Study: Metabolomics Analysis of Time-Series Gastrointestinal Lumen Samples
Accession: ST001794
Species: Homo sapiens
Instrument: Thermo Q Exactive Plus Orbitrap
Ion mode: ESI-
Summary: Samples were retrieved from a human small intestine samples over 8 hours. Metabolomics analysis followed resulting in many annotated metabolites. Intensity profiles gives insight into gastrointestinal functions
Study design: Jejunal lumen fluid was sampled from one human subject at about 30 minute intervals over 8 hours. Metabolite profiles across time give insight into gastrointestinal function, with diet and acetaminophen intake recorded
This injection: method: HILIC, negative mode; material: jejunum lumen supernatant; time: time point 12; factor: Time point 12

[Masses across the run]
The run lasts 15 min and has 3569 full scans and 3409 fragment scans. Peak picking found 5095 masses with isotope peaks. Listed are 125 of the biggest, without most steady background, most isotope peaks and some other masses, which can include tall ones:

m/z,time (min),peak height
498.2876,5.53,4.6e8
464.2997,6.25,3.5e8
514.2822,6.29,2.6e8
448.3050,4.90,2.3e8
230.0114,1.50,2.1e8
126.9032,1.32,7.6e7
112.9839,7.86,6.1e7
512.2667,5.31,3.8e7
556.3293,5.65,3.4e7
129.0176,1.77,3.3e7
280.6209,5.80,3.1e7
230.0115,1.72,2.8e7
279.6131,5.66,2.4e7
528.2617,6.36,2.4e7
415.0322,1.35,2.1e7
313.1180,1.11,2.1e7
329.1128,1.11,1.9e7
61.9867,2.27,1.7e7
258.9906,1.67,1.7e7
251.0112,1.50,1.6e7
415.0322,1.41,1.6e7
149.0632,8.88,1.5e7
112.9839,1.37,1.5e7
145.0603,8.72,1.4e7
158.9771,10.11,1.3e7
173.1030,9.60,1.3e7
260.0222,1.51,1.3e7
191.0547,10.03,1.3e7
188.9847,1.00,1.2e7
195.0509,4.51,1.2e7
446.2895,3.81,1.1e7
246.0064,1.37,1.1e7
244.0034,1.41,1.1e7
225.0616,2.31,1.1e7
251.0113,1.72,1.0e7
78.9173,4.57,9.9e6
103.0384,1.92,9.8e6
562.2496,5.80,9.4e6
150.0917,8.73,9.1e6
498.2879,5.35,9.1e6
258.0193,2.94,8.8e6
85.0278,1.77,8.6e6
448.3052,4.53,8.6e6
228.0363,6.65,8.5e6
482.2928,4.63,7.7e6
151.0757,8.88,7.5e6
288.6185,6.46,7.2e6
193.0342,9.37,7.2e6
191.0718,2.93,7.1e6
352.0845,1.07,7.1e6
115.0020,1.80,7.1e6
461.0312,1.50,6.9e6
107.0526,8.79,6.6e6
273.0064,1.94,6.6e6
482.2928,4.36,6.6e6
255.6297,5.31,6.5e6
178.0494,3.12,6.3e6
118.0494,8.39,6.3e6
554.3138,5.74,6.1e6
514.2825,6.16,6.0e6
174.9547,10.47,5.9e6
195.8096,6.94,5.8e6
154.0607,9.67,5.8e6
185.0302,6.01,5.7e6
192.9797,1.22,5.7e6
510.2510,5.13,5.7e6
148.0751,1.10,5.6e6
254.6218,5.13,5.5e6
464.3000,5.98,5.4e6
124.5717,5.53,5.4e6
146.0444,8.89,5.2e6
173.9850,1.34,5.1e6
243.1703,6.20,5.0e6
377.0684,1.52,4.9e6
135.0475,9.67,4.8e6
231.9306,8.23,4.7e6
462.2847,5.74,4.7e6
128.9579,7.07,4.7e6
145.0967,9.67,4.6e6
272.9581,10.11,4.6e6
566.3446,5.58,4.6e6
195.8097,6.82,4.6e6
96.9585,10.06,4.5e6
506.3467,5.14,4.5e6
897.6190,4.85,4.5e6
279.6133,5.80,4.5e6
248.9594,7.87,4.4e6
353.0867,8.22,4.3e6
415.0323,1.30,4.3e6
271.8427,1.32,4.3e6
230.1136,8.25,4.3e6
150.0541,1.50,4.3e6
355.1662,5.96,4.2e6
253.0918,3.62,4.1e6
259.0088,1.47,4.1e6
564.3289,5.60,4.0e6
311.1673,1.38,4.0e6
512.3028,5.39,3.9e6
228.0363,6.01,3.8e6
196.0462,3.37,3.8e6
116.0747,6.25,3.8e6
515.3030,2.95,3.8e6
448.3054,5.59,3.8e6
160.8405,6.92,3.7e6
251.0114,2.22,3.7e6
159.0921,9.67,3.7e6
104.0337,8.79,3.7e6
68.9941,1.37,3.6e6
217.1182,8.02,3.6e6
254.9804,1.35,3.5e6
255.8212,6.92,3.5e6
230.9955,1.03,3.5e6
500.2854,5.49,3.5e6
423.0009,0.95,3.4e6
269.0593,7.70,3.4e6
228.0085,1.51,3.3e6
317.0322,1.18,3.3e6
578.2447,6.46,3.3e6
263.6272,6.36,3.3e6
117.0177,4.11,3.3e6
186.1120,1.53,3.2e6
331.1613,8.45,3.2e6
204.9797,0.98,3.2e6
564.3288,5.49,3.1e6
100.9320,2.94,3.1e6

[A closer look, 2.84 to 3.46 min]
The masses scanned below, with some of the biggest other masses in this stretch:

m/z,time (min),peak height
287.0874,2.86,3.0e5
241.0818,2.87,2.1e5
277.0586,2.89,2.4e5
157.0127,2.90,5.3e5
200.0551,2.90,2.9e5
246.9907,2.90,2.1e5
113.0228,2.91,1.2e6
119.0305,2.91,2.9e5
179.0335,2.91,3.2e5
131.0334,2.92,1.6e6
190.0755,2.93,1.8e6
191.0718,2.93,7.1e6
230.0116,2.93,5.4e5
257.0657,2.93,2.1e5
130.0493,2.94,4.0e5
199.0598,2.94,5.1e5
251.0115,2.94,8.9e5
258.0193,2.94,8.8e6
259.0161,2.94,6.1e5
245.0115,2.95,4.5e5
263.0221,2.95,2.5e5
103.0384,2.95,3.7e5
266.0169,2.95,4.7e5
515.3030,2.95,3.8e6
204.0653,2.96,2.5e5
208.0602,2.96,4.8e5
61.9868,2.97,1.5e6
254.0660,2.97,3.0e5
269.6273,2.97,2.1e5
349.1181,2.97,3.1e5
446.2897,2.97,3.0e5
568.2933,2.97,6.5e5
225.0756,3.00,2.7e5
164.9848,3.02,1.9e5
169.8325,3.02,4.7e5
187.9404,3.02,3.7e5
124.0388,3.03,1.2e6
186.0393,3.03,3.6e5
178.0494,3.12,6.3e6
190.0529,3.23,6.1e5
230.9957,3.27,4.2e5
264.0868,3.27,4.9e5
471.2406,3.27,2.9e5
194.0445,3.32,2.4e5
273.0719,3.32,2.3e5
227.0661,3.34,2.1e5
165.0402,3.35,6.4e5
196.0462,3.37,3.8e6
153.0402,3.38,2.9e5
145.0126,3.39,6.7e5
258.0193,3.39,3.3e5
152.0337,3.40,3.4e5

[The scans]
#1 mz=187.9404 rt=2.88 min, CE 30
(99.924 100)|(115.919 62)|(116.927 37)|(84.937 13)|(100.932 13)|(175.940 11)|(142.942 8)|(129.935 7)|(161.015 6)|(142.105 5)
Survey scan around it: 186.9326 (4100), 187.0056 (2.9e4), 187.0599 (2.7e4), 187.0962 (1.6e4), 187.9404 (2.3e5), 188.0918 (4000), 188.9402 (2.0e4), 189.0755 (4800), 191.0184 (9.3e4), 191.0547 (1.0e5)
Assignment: Likely inorganic or metal-containing ion. Confidence 0.80.

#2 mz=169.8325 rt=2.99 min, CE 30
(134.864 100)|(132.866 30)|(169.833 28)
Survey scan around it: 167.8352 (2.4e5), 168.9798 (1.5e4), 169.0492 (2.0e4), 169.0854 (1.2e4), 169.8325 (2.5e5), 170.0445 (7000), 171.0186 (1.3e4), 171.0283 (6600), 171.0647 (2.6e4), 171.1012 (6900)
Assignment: Likely inorganic or metal-containing ion. A better scan would help confirm this. Confidence 0.78.

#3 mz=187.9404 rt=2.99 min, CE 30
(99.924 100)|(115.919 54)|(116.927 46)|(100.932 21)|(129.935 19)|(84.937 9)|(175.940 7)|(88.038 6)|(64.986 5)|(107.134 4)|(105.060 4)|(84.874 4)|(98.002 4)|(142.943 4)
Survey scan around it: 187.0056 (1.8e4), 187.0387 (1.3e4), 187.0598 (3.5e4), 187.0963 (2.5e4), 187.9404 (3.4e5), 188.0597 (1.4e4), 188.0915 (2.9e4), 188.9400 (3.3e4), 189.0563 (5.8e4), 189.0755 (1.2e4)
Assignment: Likely inorganic or metal-containing ion. Confidence 0.80.

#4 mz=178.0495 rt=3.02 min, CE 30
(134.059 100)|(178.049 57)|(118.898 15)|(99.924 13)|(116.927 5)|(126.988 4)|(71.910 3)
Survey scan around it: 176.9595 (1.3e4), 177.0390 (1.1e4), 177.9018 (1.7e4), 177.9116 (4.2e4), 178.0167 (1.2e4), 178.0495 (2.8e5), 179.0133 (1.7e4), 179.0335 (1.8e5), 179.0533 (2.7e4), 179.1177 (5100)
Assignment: Ion C9H8NO3-, likely [M-H]- of C9H9NO3; structure open. Confidence 0.90.
Possible structures for C9H9NO3 [M-H]- (probability): 4-Acetamidobenzoic acid, CC(=O)Nc1ccc(C(=O)O)cc1 0.14; Hippuric acid, O=C(O)CNC(=O)c1ccccc1 0.06; not listed 0.80
Fragment ions: 134.059 C8H8NO- (loss of CO2); 178.049 C9H8NO3- (precursor)

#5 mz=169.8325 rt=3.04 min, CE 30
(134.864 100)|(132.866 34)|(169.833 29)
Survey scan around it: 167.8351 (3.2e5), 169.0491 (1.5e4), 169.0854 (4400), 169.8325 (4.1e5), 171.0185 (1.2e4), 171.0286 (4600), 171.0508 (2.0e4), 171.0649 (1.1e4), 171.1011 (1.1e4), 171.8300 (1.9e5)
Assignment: Likely inorganic or metal-containing ion. A better scan would help confirm this. Confidence 0.78.

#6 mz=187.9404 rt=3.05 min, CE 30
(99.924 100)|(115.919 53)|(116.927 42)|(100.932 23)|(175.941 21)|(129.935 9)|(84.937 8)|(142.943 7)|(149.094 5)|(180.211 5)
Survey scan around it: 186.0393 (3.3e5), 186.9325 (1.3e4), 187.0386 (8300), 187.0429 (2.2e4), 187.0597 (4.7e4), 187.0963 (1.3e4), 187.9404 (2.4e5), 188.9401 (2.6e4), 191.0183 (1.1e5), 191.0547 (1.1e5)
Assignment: Likely inorganic or metal-containing ion. Confidence 0.80.

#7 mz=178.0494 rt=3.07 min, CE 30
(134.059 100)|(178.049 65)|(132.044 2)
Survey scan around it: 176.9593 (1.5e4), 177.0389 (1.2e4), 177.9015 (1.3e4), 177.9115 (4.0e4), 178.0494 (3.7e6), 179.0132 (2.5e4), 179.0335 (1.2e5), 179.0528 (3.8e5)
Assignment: [M-H]- of C9H9NO3; best candidate, uncertain: Hippuric acid, O=C(O)CNC(=O)c1ccccc1. Confidence 0.69.
Possible structures for C9H9NO3 [M-H]- (probability): Hippuric acid, O=C(O)CNC(=O)c1ccccc1 0.69; not listed 0.31
Fragment ions: 134.059 C8H8NO- (loss of CO2); 178.049 C9H8NO3- (precursor)

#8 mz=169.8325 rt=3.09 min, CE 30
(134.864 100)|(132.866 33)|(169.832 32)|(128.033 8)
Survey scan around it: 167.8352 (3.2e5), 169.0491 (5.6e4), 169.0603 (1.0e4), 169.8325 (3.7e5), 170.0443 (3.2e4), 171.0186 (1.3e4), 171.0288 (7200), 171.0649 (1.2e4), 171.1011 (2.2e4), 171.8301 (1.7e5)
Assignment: Likely inorganic or metal-containing ion. A better scan would help confirm this. Confidence 0.78.

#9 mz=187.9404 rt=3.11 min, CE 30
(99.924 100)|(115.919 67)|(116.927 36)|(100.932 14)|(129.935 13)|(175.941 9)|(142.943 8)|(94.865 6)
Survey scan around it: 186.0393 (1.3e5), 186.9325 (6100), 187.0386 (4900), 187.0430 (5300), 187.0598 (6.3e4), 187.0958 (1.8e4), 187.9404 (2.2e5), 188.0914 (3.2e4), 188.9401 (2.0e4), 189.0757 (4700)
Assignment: Likely inorganic or metal-containing ion. Confidence 0.80.

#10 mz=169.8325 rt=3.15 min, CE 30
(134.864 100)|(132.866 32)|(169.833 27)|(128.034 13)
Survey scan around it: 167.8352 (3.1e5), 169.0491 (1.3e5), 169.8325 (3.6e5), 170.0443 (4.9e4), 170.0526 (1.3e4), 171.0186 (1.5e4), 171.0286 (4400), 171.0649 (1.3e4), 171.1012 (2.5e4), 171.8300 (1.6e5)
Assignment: Likely inorganic or metal-containing ion. A better scan would help confirm this. Confidence 0.78.

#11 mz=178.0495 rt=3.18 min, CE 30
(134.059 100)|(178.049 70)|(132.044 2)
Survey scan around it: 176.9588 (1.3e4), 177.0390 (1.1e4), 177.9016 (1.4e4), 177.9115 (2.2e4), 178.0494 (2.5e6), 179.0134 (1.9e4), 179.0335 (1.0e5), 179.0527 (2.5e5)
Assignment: [M-H]- of C9H9NO3; best candidate, uncertain: Hippuric acid, O=C(O)CNC(=O)c1ccccc1. Confidence 0.69.
Possible structures for C9H9NO3 [M-H]- (probability): Hippuric acid, O=C(O)CNC(=O)c1ccccc1 0.69; not listed 0.31
Fragment ions: 134.059 C8H8NO- (loss of CO2); 178.049 C9H8NO3- (precursor)

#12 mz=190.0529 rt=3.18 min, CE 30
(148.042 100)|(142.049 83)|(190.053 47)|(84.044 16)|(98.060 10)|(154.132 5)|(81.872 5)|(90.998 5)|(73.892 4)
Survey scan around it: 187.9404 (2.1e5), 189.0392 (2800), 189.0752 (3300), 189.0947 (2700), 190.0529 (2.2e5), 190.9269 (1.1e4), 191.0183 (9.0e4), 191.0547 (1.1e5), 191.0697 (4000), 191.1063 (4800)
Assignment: Neutral losses: C2H2O to 148.042, CH4S to 142.049. Small ions: 142.049 C6H8NO3-. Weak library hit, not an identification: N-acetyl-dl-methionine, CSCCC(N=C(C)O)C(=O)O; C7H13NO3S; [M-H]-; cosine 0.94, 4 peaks.

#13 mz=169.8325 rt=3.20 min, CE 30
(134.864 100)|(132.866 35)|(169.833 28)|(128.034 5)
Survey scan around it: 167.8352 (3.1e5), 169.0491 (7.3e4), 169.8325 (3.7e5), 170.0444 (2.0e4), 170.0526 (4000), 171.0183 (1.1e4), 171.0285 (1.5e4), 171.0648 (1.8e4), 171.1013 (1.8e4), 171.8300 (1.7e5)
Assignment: Likely inorganic or metal-containing ion. A better scan would help confirm this. Confidence 0.78.

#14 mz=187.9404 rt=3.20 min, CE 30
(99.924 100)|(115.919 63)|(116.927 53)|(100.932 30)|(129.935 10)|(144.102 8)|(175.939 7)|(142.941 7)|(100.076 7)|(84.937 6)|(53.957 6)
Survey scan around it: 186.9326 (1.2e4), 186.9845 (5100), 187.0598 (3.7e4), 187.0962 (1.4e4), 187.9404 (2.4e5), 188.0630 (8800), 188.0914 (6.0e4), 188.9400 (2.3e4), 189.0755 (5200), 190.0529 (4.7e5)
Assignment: Likely inorganic or metal-containing ion. Confidence 0.80.

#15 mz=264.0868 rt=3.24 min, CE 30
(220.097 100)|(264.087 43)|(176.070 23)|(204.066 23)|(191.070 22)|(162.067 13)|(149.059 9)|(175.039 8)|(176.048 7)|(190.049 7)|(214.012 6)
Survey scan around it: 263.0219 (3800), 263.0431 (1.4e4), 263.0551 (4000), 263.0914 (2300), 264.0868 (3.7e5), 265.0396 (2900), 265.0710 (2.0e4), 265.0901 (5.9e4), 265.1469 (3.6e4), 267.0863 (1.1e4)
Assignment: Composition C13H14NO5-; not identified further. Confidence 0.99.
Fragment ions: 149.059 C9H9O2-; 162.067 C10H10O2-•; 175.039 C10H7O3- (loss of C3H7NO2); 176.070 C10H10NO2- (loss of C3H4O3); 190.049 C10H8NO3- (loss of C3H6O2); 191.070 C11H11O3- (loss of C2H3NO2); 220.097 C12H14NO3- (loss of CO2); 264.087 C13H14NO5- (precursor)

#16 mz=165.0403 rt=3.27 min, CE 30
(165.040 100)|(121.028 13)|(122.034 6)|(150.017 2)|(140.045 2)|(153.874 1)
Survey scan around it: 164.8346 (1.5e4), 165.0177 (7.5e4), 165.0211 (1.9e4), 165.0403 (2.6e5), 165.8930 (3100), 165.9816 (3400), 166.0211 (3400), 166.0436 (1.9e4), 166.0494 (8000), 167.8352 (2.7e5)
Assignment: Ion C6H5N4O2-, likely [M-H]- of C6H6N4O2; structure open. Confidence 0.90.
Possible structures for C6H6N4O2 [M-H]- (probability): 7-methylxanthine, Cn1cnc2nc(O)nc(O)c21 0.27; 3-Methylxanthine, Cn1c(=O)[nH]c(=O)c2[nH]cnc21 0.04; not listed 0.69
Fragment ions: 121.028 C5H3N3O-•; 165.040 C6H5N4O2- (precursor)

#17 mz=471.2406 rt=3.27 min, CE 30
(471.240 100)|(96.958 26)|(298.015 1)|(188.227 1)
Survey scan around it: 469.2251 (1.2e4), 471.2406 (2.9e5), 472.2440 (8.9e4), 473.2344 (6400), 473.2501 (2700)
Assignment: Ion C24H39O7S-, likely [M-H]- of C24H40O7S; structure open. Confidence 0.88. Class: Steroids and steroid derivatives.
Possible structures for C24H40O7S [M-H]- (probability): Ursodeoxycholic acid 3-sulfate, CC(CCC(=O)O)C1CCC2C3C(O)CC4CC(OS(=O)(=O)O)CCC4(C)C3CCC12C 0.25; CC(CCC(=O)O)C1CCC2C3CCC4CC(O)(OS(=O)(=O)O)CCC4(C)C3CCC12C 0.08; Chenodeoxycholic acid sulfate, CC(CCC(=O)O)C1CCC2C3C(OS(=O)(=O)O)CC4CC(O)CCC4(C)C3CCC12C 0.08; CC(CCCOS(=O)(=O)O)C1CCCC2C1C(O)CC1C2C(O)CC2CC(=O)CCC21C 0.08; CC(CCC(=O)O)C1CCC2C3CCC4CC(OS(=O)(=O)O)CCC4(C)C3CC(O)C12C 0.07; not listed 0.44
Fragment ions: 96.958 HO4S-; 471.240 C24H39O7S- (precursor)

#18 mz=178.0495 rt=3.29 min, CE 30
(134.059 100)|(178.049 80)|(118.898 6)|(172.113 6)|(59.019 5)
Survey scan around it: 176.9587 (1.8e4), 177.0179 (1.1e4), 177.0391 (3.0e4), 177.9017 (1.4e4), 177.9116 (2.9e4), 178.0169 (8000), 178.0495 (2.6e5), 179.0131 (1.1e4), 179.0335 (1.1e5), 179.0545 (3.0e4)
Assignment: Ion C9H8NO3-, likely [M-H]- of C9H9NO3; structure open. A better scan would help confirm this. Confidence 0.83.
Possible structures for C9H9NO3 [M-H]- (probability): 4-Acetamidobenzoic acid, CC(=O)Nc1ccc(C(=O)O)cc1 0.11; Hippuric acid, O=C(O)CNC(=O)c1ccccc1 0.05; not listed 0.84
Fragment ions: 134.059 C8H8NO- (loss of CO2); 178.049 C9H8NO3- (precursor)

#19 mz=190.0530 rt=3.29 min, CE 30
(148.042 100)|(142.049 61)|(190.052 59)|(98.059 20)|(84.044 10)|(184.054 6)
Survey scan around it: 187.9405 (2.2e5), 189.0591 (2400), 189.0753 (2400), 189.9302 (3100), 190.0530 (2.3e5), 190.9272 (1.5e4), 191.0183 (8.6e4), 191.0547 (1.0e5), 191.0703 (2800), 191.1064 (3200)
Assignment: Neutral losses: C2H2O to 148.042, CH4S to 142.049. Small ions: 142.049 C6H8NO3-. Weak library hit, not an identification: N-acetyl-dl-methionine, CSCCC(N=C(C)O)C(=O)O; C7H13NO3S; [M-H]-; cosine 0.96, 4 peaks.

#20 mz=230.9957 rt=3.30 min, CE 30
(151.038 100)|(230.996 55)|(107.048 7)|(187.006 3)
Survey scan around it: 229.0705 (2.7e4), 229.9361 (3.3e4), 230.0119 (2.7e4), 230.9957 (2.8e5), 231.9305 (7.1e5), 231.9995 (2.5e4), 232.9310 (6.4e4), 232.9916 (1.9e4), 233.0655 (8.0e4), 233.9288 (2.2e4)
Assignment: Ion C8H7O6S-, likely [M-H]- of C8H8O6S; structure open. Confidence 0.99.
Possible structures for C8H8O6S [M-H]- (probability): 2-[4-(sulfooxy)phenyl]acetic acid, O=C(O)Cc1ccc(OS(=O)(=O)O)cc1 0.20; 3-Hydroxyphenylaceitic acid sulfate, O=C(O)Cc1cccc(OS(=O)(=O)O)c1 0.04; not listed 0.76
Fragment ions: 107.048 C7H7O-; 151.038 C8H7O3- (loss of SO3); 230.996 C8H7O6S- (precursor)

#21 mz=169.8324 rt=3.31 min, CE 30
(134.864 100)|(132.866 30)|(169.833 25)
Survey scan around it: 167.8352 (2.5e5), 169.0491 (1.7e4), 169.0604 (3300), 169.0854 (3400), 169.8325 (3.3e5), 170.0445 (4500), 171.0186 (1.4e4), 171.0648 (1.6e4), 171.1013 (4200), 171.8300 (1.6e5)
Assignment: Likely inorganic or metal-containing ion. A better scan would help confirm this. Confidence 0.78.

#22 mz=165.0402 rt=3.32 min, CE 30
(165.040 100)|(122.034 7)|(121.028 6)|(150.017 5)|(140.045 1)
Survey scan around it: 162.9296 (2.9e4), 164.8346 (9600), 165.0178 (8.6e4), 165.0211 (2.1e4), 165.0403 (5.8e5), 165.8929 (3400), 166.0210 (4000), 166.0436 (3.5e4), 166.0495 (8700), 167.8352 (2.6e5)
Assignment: Ion C6H5N4O2-, likely [M-H]- of C6H6N4O2; structure open. Confidence 0.90.
Possible structures for C6H6N4O2 [M-H]- (probability): 7-methylxanthine, Cn1cnc2nc(O)nc(O)c21 0.27; 3-Methylxanthine, Cn1c(=O)[nH]c(=O)c2[nH]cnc21 0.04; not listed 0.69
Fragment ions: 121.028 C5H3N3O-•; 122.034 C5H4N3O- (loss of HNCO); 165.040 C6H5N4O2- (precursor)

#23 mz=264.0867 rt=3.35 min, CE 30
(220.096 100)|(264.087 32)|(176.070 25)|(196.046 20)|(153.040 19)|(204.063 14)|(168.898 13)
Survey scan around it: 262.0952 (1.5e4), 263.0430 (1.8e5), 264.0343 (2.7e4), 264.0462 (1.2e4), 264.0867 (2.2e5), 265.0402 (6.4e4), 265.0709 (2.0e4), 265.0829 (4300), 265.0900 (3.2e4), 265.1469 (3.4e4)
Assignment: Best ion formula, uncertain: C13H14NO5-. Confidence 0.68.
Fragment ions: 176.070 C10H10NO2- (loss of C3H4O3); 220.096 C12H14NO3- (loss of CO2); 264.087 C13H14NO5- (precursor)

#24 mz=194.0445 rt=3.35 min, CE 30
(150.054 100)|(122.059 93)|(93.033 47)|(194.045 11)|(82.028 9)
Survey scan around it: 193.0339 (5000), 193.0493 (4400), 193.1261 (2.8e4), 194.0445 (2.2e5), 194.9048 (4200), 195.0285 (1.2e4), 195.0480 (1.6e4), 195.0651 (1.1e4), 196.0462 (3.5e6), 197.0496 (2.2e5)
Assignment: Ion C9H8NO4-, likely [M-H]- of C9H9NO4; structure open. Confidence 0.98.
Possible structures for C9H9NO4 [M-H]- (probability): 2-[[(E)-3-(furan-2-yl)prop-2-enoyl]amino]acetic acid, O=C(O)CNC(=O)C=Cc1ccco1 0.46; 3-(furan-2-yl)-5-oxopyrrolidine-2-carboxylic acid, O=C1CC(c2ccco2)C(C(=O)O)N1 0.06; not listed 0.48
Fragment ions: 82.028 C4H4NO-; 93.033 C6H5O-; 122.059 C7H8NO- (loss of C2O3); 150.054 C8H8NO2- (loss of CO2); 194.045 C9H8NO4- (precursor)

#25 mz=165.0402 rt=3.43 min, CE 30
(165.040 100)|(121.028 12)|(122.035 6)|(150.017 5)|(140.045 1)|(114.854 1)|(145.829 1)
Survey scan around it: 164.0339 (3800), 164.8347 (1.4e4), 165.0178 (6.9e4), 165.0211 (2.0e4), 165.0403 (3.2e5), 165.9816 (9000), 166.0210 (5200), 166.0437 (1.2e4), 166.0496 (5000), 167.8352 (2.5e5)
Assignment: Ion C6H5N4O2-, likely [M-H]- of C6H6N4O2; structure open. Confidence 0.90.
Possible structures for C6H6N4O2 [M-H]- (probability): 7-methylxanthine, Cn1cnc2nc(O)nc(O)c21 0.27; 3-Methylxanthine, Cn1c(=O)[nH]c(=O)c2[nH]cnc21 0.04; not listed 0.69
Fragment ions: 121.028 C5H3N3O-•; 122.035 C5H4N3O- (loss of HNCO); 165.040 C6H5N4O2- (precursor)

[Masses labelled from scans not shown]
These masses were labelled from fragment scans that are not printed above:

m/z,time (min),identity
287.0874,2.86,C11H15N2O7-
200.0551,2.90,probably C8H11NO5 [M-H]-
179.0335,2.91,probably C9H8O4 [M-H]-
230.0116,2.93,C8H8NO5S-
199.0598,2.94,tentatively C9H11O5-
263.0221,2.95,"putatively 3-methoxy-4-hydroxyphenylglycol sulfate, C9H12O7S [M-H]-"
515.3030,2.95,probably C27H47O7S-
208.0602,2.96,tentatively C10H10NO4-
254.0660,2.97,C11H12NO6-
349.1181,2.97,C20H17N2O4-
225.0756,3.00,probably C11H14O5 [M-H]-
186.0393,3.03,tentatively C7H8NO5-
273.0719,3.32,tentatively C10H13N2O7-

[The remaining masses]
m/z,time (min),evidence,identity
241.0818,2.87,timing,probably [M-H]- of the molecule that gives 287.0874 (C10H14N2O5)
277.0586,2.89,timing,probably [M+Cl]- of the molecule that gives 287.0874 (C10H14N2O5)
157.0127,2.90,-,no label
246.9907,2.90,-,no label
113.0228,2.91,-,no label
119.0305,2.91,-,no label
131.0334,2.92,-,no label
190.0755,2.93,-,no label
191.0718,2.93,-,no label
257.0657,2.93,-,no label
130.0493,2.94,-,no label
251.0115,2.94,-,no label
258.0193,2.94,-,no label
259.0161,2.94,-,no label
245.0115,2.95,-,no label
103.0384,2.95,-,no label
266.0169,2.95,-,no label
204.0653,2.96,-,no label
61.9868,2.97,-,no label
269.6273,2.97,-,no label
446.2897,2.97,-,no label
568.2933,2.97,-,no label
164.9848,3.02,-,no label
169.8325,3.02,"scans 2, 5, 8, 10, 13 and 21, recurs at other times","probably an inorganic or metal-containing ion (perhaps background, or a peak's tail)"
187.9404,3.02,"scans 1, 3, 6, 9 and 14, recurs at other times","probably an inorganic or metal-containing ion (perhaps background, or a peak's tail)"
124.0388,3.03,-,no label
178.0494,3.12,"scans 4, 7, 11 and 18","tentatively Hippuric acid, C9H9NO3 [M-H]-"
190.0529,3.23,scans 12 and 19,no label
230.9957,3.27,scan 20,probably C8H8O6S [M-H]-
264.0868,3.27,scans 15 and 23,C13H14NO5-
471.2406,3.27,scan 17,probably C24H40O7S [M-H]-
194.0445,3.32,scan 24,probably C9H9NO4 [M-H]-
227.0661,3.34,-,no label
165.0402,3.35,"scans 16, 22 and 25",probably C6H6N4O2 [M-H]-
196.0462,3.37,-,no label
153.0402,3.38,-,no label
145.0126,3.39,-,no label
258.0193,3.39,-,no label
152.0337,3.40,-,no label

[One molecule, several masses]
- At 2.86 min, 3 masses probably come from one molecule, C10H14N2O5: 287.0874 [M+HCOO]-, 241.0818 [M-H]- and 277.0586 [M+Cl]-.